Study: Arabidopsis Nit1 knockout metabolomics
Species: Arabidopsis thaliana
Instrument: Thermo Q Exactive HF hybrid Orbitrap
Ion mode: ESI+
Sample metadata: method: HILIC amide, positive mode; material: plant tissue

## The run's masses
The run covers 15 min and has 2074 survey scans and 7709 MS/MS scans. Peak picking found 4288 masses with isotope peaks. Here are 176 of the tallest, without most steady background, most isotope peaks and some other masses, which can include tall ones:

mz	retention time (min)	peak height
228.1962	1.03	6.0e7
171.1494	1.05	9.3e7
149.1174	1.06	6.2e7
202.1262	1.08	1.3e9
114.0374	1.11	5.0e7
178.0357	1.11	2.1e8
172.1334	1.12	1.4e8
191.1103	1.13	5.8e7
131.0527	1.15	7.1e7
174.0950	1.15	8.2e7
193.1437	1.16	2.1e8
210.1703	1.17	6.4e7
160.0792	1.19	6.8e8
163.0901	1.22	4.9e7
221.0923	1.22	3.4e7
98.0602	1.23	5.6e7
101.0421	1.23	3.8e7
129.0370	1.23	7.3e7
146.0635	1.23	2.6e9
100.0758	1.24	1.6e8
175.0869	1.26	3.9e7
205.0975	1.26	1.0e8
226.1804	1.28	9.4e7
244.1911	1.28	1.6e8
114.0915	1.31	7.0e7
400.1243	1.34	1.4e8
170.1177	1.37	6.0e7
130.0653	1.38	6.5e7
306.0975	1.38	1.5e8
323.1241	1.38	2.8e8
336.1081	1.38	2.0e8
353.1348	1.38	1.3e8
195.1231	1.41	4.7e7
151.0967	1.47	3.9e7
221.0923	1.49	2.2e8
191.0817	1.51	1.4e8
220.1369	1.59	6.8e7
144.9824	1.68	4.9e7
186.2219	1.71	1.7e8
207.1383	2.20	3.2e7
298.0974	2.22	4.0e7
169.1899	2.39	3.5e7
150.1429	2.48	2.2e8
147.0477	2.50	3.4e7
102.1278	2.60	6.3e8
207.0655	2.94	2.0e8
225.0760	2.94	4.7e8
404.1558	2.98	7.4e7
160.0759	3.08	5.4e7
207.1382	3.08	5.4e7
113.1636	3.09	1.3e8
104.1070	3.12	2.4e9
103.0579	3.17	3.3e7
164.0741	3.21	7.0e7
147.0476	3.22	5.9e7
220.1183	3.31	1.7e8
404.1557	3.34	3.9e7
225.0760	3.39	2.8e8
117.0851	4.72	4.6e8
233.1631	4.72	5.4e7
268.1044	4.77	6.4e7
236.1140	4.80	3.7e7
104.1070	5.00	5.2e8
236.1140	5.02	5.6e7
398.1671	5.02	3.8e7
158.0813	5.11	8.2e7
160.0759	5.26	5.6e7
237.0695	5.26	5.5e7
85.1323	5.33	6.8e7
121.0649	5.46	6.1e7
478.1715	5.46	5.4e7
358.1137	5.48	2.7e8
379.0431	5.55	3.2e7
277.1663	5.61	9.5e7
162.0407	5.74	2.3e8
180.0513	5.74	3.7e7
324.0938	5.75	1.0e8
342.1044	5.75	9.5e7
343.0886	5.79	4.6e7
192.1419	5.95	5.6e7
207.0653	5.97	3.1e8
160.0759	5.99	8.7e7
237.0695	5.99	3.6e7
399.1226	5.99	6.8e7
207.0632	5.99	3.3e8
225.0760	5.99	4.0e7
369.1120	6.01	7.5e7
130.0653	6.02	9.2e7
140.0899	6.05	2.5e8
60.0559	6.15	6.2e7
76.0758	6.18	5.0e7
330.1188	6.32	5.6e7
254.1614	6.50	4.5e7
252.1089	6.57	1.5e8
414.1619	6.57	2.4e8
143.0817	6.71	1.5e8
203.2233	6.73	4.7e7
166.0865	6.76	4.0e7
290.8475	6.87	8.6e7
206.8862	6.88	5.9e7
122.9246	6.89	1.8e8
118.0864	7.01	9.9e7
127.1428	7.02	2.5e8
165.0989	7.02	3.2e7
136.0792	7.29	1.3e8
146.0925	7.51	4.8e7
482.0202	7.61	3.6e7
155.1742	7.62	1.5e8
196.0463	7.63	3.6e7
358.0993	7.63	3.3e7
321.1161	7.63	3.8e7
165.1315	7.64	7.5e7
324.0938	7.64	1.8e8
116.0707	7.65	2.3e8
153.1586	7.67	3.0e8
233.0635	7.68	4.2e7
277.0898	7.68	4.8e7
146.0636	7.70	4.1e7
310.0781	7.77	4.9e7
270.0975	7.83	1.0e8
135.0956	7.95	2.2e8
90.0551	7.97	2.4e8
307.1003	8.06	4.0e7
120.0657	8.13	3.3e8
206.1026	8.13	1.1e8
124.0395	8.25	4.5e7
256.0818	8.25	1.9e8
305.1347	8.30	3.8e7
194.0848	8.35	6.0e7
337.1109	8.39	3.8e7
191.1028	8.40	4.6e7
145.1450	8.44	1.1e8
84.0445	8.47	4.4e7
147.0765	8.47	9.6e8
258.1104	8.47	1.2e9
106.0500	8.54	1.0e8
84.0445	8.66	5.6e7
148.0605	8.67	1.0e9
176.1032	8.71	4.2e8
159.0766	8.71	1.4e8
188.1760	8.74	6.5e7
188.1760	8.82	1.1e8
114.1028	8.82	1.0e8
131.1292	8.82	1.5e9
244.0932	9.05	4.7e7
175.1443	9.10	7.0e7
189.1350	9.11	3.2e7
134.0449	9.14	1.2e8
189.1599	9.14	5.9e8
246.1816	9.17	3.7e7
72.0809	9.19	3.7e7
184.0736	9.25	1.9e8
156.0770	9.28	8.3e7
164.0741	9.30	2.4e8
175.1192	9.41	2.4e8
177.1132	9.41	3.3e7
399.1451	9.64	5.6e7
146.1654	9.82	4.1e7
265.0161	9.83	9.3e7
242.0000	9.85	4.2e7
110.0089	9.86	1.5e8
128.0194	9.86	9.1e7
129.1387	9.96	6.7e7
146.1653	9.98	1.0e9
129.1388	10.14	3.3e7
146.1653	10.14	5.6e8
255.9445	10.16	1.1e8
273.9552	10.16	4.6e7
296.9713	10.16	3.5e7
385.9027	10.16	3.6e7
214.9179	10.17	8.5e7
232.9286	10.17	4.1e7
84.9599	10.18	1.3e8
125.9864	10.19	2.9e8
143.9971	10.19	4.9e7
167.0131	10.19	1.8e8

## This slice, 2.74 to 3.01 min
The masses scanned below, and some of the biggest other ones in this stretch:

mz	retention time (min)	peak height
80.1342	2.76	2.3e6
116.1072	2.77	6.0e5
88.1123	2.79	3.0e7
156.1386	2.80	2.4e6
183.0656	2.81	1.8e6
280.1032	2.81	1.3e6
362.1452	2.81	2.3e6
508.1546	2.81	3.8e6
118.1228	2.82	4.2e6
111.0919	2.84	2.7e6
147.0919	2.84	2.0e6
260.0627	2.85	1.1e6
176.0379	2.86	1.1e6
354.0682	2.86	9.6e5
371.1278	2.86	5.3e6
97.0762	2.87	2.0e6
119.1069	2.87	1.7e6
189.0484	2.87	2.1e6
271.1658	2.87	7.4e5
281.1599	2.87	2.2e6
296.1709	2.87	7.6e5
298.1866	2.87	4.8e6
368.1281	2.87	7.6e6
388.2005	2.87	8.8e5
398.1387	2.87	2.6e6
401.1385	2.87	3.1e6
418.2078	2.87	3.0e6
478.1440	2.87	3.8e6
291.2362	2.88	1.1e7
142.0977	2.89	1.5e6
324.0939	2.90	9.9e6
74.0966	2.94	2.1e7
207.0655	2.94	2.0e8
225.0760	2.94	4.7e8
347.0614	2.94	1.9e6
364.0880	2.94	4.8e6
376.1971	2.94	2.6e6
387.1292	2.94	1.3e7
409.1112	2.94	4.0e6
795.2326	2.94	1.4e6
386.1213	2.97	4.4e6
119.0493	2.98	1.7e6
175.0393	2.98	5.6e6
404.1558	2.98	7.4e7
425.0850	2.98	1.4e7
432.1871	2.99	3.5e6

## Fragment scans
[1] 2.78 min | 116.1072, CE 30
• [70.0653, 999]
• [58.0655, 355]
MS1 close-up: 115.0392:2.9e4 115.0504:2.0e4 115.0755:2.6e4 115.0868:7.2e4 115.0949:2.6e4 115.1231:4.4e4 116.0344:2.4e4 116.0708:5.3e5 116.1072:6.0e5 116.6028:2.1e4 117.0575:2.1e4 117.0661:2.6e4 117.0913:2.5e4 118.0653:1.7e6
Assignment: Assigned ions: 70.0653 C4H8N+, 58.0655 C3H8N+. The ion is C6H14NO+.

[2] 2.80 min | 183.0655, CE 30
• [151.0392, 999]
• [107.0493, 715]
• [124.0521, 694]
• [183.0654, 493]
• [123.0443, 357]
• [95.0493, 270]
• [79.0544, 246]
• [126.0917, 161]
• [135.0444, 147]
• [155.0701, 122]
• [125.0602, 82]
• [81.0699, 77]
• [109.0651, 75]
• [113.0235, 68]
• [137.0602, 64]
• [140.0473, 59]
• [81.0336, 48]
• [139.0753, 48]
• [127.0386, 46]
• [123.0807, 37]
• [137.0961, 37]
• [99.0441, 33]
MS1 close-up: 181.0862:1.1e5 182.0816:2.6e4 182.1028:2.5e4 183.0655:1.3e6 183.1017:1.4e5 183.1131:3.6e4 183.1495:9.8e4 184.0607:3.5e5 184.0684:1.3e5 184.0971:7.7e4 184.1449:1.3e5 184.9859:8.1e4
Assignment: Ion C9H11O4+, likely [M+H]+ of C9H10O4; structure open.

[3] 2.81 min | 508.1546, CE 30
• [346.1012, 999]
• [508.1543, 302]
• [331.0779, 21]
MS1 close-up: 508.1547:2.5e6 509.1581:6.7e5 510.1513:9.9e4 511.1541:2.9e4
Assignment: Tentative composition C26H26N3O6S+.

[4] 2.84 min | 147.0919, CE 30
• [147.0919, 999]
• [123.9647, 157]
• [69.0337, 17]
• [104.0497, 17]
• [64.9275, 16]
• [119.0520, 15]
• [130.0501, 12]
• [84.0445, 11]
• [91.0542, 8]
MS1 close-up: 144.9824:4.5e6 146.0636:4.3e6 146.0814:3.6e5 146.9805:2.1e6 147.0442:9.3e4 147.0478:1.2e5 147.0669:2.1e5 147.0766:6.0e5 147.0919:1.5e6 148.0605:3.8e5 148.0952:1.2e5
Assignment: Tentative composition C9H11N2+. This ion alone may not settle the call. The spectrum may be mixed.

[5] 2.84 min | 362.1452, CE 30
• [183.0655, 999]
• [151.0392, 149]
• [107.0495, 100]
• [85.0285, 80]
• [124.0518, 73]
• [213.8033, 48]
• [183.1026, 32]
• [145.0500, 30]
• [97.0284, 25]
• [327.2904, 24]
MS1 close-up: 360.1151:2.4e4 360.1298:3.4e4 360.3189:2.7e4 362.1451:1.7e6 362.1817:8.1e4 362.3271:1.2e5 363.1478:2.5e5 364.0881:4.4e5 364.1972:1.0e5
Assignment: The ion is C15H24NO9+.

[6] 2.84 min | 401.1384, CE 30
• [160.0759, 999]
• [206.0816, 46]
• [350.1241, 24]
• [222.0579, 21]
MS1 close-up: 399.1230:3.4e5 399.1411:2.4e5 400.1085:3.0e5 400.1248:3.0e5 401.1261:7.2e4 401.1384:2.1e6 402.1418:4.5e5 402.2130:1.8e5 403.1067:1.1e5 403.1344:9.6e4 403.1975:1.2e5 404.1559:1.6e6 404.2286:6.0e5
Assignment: Assigned product ions: 206.0816 C11H12NO3+, 160.0759 C10H10NO+. Ion C17H25N2O7S+, likely [M+NH4]+ of C17H21NO7S; structure open.

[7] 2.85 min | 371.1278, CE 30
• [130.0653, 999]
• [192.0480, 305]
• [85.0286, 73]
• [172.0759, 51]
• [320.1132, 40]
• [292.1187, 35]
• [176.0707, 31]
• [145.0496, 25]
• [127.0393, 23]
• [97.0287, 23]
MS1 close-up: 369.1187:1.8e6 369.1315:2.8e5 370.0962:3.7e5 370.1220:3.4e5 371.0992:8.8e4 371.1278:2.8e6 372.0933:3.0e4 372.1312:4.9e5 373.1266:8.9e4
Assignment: Ion C16H23N2O6S+, likely [M+NH4]+ of C16H19NO6S; structure open.
Candidates for C16H19NO6S [M+NH4]+, with the chance of each:
16% O=C(S)Cc1cn(C2OC(CO)C(O)C(O)C2O)c2ccccc12 (in silico)
11% O=C(Cc1c[nH]c2ccccc12)SC1OC(CO)C(O)C(O)C1O
73% none of these

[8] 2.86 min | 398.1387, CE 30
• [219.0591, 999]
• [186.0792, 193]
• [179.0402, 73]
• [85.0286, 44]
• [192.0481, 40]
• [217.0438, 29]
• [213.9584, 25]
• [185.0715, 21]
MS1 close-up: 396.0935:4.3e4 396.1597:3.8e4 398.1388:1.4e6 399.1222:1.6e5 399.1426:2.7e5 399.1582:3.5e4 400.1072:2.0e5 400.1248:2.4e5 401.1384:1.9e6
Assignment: Ion C17H24N3O6S+, likely [M+NH4]+ of C17H20N2O6S; structure open.

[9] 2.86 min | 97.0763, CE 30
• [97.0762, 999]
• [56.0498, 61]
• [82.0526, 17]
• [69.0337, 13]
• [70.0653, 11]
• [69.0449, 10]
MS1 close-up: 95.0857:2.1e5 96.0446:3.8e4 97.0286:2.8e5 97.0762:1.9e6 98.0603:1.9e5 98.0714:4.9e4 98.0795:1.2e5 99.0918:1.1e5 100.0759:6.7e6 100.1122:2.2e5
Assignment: Assigned ions: 70.0653 C4H8N+, 69.0449 C3H5N2+, 56.0498 C3H6N+. The ion is C5H9N2+.

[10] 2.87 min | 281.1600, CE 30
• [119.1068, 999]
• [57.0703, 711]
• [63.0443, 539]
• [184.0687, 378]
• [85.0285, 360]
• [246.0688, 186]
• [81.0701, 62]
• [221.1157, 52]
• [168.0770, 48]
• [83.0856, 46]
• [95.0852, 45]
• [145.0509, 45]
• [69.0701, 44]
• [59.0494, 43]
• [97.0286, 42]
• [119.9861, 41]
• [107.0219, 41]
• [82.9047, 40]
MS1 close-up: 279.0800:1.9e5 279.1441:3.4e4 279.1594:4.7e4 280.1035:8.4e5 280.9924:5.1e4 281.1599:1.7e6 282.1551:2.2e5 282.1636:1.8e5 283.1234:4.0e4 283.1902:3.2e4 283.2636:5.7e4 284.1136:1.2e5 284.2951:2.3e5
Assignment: Assigned ions: 119.1068 C6H15O2+, 85.0285 C4H5O2+, 63.0443 C2H7O2+, 57.0703 C4H9+. Ion C12H25O7+, likely [M+H]+ of C12H24O7; structure open.
Candidates for C12H24O7 [M+H]+, with the chance of each:
22% 2-(2-butoxyethoxy)-6-(hydroxymethyl)oxane-3,4,5-triol, CCCCOCCOC1OC(CO)C(O)C(O)C1O (in silico)
78% none of these

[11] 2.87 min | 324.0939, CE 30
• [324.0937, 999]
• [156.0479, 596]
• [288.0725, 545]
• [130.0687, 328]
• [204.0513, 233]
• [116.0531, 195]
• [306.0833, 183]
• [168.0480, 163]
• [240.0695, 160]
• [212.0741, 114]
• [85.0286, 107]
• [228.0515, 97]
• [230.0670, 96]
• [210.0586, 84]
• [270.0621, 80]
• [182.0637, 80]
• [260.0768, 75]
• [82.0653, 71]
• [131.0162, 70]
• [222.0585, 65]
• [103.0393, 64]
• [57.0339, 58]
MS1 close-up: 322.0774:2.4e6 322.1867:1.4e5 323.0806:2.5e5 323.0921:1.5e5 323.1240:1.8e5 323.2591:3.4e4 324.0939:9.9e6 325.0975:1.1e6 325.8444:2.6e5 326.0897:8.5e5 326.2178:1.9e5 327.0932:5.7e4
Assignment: Assigned ions: 288.0725 C12H18NO3S2+, 204.0513 C8H14NOS2+, 156.0479 C7H10NOS+, 130.0687 C6H12NS+. Ion C12H22NO5S2+, likely [M+H]+ of C12H21NO5S2; structure open.

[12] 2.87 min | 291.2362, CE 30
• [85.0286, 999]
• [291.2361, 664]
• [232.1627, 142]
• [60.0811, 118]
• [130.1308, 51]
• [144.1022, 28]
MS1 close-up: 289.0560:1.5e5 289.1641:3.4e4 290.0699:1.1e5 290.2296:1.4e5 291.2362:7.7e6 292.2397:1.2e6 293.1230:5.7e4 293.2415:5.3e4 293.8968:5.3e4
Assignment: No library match. Formula: undetermined. Precursor loses C3H9N to 232.1627. Small ions: 85.0286 C4H5O2+, 60.0811 C3H10N+.

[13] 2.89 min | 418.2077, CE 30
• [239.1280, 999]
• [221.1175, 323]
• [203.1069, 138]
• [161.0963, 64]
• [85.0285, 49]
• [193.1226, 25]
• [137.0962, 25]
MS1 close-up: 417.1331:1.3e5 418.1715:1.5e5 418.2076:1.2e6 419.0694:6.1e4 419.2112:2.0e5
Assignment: Fragments: 239.1280 C13H19O4+, 221.1175 C13H17O3+, 203.1069 C13H15O2+, 161.0963 C11H13O+, 85.0285 C4H5O2+. Ion C19H32NO9+, likely [M+NH4]+ of C19H28O9; structure open.
Candidates for C19H28O9 [M+NH4]+, with the chance of each:
21% CC(=O)C=CC12OC1(C)C(=O)C(OC1OC(CO)C(O)C(O)C1O)CC2(C)C
8% Hexose +, CC1=CC(=O)CC(C)(C)C1(O)C=CC(=O)COC1OC(CO)C(O)C(O)C1O
6% CC(=O)C=CC12OC1(C)C(OC1OC(CO)C(O)C(O)C1O)C(=O)CC2(C)C (in silico)
65% none of these

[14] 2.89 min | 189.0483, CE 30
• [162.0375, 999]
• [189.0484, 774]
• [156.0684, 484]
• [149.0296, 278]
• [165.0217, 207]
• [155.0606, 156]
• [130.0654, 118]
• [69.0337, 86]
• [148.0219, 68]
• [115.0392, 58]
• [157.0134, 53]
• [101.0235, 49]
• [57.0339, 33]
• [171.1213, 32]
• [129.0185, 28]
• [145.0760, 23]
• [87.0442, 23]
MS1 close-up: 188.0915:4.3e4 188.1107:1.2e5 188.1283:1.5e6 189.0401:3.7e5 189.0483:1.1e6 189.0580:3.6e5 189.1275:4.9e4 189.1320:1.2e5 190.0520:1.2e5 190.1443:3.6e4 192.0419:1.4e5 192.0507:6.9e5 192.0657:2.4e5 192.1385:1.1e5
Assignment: Ion C10H9N2S+, likely [M+H]+ of C10H8N2S; structure open.

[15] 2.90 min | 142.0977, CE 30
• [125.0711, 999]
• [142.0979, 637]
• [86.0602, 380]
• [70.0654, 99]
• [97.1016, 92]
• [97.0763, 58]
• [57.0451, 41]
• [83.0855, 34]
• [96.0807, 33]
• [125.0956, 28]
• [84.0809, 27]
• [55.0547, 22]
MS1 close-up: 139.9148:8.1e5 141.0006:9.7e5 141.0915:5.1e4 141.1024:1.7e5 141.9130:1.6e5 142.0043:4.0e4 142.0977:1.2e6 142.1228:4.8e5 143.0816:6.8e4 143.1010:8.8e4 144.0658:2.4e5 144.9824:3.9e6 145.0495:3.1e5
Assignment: The ion is C6H12N3O+.

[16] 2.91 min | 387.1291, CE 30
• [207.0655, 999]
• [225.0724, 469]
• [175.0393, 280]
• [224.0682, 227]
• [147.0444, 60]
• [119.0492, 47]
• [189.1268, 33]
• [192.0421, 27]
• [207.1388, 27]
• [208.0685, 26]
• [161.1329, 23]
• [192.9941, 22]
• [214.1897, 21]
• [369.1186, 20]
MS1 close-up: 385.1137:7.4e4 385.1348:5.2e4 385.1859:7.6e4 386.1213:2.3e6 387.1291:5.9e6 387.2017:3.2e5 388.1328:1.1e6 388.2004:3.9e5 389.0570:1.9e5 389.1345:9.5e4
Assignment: Peaks explained: 207.0655 C11H11O4+, 175.0393 C10H7O3+, 147.0444 C9H7O2+, 119.0492 C8H7O+. Tentatively Sinapoylhexoside, COc1cc(C=CC(=O)OC2OC(CO)C(O)C(O)C2O)cc(OC)c1O or a related isomer (C17H22O10, [M+H]+).
Candidates for C17H22O10 [M+H]+, with the chance of each:
25% Sinapoylhexoside, COc1cc(C=CC(=O)OC2OC(CO)C(O)C(O)C2O)cc(OC)c1O
5% Sinapic acid O-glucoside, COc1cc(C=CC(=O)O)cc(OC)c1OC1OC(CO)C(O)C(O)C1O
70% none of these

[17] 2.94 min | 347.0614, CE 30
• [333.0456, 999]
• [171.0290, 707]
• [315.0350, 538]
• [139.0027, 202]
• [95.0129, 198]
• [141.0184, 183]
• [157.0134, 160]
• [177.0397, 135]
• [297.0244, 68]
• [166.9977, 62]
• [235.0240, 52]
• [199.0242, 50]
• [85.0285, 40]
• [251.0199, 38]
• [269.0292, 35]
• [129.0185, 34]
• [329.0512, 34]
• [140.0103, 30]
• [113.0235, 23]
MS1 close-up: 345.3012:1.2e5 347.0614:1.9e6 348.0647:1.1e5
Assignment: The ion is C13H15O11+.

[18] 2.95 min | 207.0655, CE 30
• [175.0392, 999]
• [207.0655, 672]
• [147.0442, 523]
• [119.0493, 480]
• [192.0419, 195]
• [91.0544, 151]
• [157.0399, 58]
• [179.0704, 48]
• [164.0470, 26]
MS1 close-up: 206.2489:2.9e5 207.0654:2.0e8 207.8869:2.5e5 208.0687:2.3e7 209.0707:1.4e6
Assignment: The ion is C11H11O4+. Likely class: Cinnamic acids and derivatives. May be an in-source fragment.

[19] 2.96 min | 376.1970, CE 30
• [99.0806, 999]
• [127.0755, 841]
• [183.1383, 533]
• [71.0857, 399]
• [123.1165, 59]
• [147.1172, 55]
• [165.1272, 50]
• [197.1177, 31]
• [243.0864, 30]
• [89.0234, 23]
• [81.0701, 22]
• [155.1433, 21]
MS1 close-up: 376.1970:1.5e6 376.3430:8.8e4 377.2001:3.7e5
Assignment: Ion C17H30NO8+, likely [M+NH4]+ of C17H26O8; structure open.

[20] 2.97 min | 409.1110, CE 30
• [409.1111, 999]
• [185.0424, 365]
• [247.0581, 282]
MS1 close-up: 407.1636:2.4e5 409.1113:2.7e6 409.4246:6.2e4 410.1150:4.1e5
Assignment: Comes out with scan 16, and the two masses fit one molecule, C17H22O10, as [M+H]+ there and [M+Na]+ here. Fragment formulas: 247.0581 C11H12NaO5+, 185.0424 C6H10NaO5+. Tentatively Sinapoylhexoside, COc1cc(C=CC(=O)OC2OC(CO)C(O)C(O)C2O)cc(OC)c1O or a related isomer (C17H22O10, [M+Na]+).
Candidates for C17H22O10 [M+Na]+, with the chance of each:
13% Sinapoylhexoside, COc1cc(C=CC(=O)OC2OC(CO)C(O)C(O)C2O)cc(OC)c1O
7% Sinapic acid O-glucoside, COc1cc(C=CC(=O)O)cc(OC)c1OC1OC(CO)C(O)C(O)C1O
80% none of these

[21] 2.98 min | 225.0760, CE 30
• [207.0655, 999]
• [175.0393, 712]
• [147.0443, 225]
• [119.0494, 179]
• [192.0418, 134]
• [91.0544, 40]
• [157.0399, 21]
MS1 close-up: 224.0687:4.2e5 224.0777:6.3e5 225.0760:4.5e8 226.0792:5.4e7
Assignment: Assigned ions: 207.0655 C11H11O4+, 175.0393 C10H7O3+, 147.0443 C9H7O2+. Sinapic acid, C11H12O5, [M+H]+, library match (level 2). SMILES COc1cc(C=CC(=O)O)cc(OC)c1O

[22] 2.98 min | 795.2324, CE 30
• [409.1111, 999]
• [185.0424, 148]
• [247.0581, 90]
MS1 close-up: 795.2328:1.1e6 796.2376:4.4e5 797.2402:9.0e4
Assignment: Elutes with scan 16, and together they fit one molecule, C17H22O10, as [M+H]+ there and [2M+Na]+ here. The ion is then C34H44NaO20+.

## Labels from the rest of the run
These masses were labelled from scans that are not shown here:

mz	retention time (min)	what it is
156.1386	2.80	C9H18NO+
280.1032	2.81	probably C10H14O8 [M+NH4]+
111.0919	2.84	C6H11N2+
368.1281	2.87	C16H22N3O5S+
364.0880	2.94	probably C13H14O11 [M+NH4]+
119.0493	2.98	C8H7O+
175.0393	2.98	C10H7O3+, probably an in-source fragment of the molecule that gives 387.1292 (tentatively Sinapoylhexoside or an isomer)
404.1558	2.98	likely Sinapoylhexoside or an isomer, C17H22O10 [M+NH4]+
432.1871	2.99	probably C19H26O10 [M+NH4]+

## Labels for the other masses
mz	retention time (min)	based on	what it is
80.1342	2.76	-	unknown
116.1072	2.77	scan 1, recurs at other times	C6H14NO+ (perhaps background, or a peak's tail)
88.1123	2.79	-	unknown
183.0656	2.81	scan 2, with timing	C9H11O4+, probably an in-source fragment of the molecule that gives 362.1452 (C15H24NO9+)
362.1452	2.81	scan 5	C15H24NO9+
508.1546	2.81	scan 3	tentatively C26H26N3O6S+
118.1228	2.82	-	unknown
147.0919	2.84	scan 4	tentatively C9H11N2+ (the spectrum may be mixed)
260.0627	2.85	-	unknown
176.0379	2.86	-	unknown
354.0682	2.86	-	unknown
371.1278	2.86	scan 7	probably C16H19NO6S [M+NH4]+
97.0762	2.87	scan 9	C5H9N2+
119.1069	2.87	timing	probably an in-source fragment of the molecule that gives 281.1599 (C12H24O7)
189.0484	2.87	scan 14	probably C10H8N2S [M+H]+
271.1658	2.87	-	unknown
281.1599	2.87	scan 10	probably C12H24O7 [M+H]+
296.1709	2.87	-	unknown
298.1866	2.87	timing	probably [M+NH4]+ of the molecule that gives 281.1599 (C12H24O7)
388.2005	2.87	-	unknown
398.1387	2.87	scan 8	probably C17H20N2O6S [M+NH4]+
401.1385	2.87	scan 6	probably C17H21NO7S [M+NH4]+
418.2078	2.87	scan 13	probably C19H28O9 [M+NH4]+
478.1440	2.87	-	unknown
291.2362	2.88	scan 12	unknown
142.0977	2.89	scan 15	C6H12N3O+
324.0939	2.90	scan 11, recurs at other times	probably C12H21NO5S2 [M+H]+ (perhaps background, or a peak's tail)
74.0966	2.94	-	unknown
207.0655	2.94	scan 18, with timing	probably [M+H-H2O]+ of the molecule that gives 225.0760 (putatively Sinapic acid)
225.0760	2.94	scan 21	putatively Sinapic acid, C11H12O5 [M+H]+
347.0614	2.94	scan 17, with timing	probably [M+H]+ of the molecule that gives 364.0880 (C13H14O11)
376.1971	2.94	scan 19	probably C17H26O8 [M+NH4]+
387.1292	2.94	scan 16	tentatively Sinapoylhexoside or an isomer, C17H22O10 [M+H]+
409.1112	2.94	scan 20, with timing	probably [M+Na]+ of the molecule that gives 387.1292 (tentatively Sinapoylhexoside or an isomer)
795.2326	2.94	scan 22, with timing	probably [2M+Na]+ of the molecule that gives 387.1292 (tentatively Sinapoylhexoside or an isomer)
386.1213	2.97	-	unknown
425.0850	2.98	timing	probably [M+K]+ of the molecule that gives 404.1558 (likely Sinapoylhexoside or an isomer)

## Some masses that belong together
- At 2.87 min, 3 masses probably come from one molecule, C12H24O7: 281.1599 [M+H]+, 298.1866 [M+NH4]+ and 119.1069 fragment.
- At 2.94 min, 2 masses probably come from one molecule, putatively Sinapic acid (C11H12O5): 225.0760 [M+H]+ and 207.0655 [M+H-H2O]+.
- At 2.94 min, 2 masses probably come from one molecule, C13H14O11: 364.0880 [M+NH4]+ and 347.0614 [M+H]+.
- At 2.94 min, 4 masses probably come from one molecule, tentatively Sinapoylhexoside or an isomer (C17H22O10): 387.1292 [M+H]+, 409.1112 [M+Na]+, 795.2326 [2M+Na]+ and 175.0393 fragment.
- At 2.98 min, 2 masses probably come from one molecule, likely Sinapoylhexoside or an isomer (C17H22O10): 404.1558 [M+NH4]+ and 425.0850 [M+K]+.